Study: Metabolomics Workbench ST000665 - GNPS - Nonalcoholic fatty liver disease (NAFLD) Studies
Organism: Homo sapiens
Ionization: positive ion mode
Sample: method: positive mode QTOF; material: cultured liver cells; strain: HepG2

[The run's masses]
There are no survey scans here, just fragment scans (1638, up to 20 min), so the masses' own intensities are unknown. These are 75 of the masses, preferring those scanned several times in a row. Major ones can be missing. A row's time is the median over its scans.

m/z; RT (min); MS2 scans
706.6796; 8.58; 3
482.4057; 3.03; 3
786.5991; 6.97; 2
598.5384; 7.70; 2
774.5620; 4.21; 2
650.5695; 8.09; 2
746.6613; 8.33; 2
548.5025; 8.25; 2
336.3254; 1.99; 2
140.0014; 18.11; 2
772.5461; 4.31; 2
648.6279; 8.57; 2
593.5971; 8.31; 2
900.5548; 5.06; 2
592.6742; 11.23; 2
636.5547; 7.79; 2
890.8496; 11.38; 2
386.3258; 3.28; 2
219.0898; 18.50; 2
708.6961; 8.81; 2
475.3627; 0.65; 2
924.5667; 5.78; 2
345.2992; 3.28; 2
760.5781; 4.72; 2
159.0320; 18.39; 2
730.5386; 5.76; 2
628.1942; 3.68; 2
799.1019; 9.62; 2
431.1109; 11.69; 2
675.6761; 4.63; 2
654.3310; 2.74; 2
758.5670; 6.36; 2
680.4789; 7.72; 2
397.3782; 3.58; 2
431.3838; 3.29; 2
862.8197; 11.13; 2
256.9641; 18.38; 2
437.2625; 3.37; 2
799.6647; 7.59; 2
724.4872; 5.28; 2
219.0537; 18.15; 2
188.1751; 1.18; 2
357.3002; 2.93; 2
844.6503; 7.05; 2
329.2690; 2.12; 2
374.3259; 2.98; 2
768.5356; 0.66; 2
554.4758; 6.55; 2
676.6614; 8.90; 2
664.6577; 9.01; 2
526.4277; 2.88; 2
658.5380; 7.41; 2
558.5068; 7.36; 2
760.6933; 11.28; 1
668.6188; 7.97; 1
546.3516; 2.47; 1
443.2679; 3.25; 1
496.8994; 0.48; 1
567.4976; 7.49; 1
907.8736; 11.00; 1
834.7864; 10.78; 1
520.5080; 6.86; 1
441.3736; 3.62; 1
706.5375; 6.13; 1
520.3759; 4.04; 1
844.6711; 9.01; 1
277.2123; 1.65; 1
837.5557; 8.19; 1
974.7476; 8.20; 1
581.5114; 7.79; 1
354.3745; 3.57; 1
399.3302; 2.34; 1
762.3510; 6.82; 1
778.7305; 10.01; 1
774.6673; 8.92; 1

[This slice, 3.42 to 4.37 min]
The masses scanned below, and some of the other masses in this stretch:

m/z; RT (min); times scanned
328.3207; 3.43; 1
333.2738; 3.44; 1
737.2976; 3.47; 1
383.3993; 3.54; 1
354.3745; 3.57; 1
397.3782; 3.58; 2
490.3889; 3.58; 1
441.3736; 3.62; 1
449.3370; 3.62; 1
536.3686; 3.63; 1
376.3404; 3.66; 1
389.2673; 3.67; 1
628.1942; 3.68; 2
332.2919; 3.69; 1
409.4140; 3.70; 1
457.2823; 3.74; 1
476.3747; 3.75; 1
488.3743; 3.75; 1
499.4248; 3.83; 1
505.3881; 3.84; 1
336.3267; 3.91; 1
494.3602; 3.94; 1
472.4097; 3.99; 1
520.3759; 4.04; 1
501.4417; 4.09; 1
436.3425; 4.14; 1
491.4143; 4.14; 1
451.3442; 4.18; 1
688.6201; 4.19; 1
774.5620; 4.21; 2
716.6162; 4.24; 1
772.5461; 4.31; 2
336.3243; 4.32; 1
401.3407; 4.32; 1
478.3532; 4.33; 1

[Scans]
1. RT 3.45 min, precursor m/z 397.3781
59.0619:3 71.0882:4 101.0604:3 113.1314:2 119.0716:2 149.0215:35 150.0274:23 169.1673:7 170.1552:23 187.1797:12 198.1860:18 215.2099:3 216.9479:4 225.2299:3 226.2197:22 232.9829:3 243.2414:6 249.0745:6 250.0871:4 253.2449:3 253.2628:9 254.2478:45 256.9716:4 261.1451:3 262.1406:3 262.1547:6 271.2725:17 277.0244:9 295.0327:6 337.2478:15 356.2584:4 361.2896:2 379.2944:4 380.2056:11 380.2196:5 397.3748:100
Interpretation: Low-mass fragments fit 170.1552 C10H20NO+, 113.1314 C8H17+, 101.0604 C5H9O2+.

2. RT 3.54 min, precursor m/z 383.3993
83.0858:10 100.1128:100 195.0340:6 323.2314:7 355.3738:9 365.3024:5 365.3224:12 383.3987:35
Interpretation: Tentative composition C24H51N2O+. Another ion of the same compound would help confirm this.
Annotated peaks:
- 83.0858 = C6H11+
- 100.1128 = C6H14N+
- 383.3987 = C24H51N2O+ (precursor)

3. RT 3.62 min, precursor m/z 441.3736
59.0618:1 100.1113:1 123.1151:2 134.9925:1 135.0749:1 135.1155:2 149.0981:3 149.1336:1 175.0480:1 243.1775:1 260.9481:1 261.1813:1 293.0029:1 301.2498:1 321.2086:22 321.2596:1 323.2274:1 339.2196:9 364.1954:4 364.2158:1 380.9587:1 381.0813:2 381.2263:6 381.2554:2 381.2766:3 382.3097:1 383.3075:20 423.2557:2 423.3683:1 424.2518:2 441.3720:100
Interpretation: Tentative composition C30H49O2+. This spectrum alone may not be enough to confirm it.

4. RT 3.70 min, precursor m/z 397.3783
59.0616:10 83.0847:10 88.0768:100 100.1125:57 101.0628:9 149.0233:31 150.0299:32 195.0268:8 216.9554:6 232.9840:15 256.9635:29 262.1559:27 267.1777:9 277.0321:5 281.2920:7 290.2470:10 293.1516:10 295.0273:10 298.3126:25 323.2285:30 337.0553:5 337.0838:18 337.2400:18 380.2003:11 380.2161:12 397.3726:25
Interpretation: Tentative composition C24H49N2O2+. This scan alone may not settle the call.

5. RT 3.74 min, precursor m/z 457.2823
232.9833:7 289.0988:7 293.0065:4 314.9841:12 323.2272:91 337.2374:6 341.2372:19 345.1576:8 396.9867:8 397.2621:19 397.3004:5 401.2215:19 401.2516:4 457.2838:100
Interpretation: Candidate ion formulas, none certain: C21H47O6P2+, score 0.12. Losses from the precursor: C4H8 to 401.2215, C2H4O2 to 397.2621.

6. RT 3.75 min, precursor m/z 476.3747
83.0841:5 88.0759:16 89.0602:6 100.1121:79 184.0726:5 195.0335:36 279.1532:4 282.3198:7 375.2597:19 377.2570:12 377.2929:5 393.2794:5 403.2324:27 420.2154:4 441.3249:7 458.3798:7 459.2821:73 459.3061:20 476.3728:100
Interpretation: Tentative composition C29H50NO4+. This spectrum alone may not be enough to confirm it.

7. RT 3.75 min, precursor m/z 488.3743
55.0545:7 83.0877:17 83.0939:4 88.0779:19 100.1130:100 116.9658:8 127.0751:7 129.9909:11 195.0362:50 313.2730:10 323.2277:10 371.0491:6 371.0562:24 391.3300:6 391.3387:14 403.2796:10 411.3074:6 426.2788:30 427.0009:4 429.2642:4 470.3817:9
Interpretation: Candidate ion formulas, none certain: C27H54NO4S+, score 0.09. Low-mass fragments fit 100.1130 C6H14N+, 55.0545 C4H7+.

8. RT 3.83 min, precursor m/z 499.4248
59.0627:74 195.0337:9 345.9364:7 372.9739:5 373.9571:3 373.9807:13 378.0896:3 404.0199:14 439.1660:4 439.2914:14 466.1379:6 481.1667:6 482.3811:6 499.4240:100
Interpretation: Tentative composition C32H55N2O2+. Another ion of the same compound would help confirm this.

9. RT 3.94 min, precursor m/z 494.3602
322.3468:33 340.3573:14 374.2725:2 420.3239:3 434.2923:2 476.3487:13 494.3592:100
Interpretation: Lipid LPE O-20:1 (C25H52NO6P, [M+H]+); chains and positions are not fixed.
Annotated peaks:
- 322.3468 = C22H44N+ (loss of C3H9O6P)
- 340.3573 = C22H46NO+ (loss of C3H7O5P)
- 420.3239 = C22H47NO4P+ (loss of C3H6O2)
- 476.3487 = C25H51NO5P+ (loss of H2O)
- 494.3592 = C25H53NO6P+ (precursor)

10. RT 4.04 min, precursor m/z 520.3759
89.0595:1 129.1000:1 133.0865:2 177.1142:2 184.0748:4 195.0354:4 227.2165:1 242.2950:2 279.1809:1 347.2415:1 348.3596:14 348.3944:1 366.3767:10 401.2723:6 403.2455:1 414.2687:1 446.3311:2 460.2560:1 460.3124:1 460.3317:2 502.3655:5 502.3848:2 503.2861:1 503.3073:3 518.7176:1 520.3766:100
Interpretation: Tentative composition C27H55NO6P+.

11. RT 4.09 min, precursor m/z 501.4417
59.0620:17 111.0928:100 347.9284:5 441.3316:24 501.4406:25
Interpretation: Candidate ion formulas, none certain: C32H57N2O2+, score 0.46. Low-mass fragments fit 111.0928 C6H11N2+.

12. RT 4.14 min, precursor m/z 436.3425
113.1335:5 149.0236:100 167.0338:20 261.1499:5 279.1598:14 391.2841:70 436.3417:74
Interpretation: C26H46NO4+; most likely C26H42O4 as [M+NH4]+. No structure assigned.
Annotated peaks:
- 113.1335 = C8H17+
- 149.0236 = C8H5O3+
- 167.0338 = C8H7O4+
- 279.1598 = C16H23O4+ (loss of C10H23N)
- 391.2841 = C24H39O4+ (loss of C2H7N)
- 436.3417 = C26H46NO4+ (precursor)

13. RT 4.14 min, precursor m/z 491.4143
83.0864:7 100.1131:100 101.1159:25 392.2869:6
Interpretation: Low-mass fragments fit 100.1131 C6H14N+, 83.0864 C6H11+.

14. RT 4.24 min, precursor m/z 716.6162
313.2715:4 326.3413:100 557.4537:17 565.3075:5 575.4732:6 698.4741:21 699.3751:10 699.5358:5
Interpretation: Tentative composition C45H82NO5+.
Annotated peaks:
- 326.3413 = C21H44NO+
- 557.4537 = C36H61O4+ (loss of C9H21NO)

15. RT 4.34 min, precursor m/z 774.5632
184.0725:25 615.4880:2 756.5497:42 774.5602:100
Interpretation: Likely the lipid PC 34:2;O (C42H80NO9P, [M+H]+).
Annotated peaks:
- 184.0725 = C5H15NO4P+
- 756.5497 = C42H79NO8P+ (loss of H2O)
- 774.5602 = C42H81NO9P+ (precursor)

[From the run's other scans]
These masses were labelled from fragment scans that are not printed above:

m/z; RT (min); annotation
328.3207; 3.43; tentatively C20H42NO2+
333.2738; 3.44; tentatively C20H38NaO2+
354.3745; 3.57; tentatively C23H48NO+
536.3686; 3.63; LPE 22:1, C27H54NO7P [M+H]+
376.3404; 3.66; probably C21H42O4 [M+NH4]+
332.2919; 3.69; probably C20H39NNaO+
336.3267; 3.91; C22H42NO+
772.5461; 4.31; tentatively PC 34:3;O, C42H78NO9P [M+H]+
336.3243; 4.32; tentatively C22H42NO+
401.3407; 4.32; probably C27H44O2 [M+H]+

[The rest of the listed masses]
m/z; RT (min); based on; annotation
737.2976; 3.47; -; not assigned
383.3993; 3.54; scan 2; tentatively C24H51N2O+
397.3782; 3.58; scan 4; tentatively C24H49N2O2+
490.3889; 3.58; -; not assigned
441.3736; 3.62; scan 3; tentatively C30H49O2+
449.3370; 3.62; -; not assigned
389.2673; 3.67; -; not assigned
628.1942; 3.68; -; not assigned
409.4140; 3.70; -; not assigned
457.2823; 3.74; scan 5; not assigned
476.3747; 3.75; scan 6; tentatively C29H50NO4+
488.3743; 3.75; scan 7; not assigned
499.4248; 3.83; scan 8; tentatively C32H55N2O2+
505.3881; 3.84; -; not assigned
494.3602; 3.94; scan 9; LPE O-20:1, C25H52NO6P [M+H]+
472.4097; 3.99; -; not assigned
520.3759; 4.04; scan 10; tentatively C27H55NO6P+
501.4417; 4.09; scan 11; not assigned
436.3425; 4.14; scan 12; probably C26H42O4 [M+NH4]+
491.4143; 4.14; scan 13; not assigned
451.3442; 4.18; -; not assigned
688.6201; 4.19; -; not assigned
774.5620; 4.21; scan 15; likely PC 34:2;O, C42H80NO9P [M+H]+
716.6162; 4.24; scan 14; tentatively C45H82NO5+
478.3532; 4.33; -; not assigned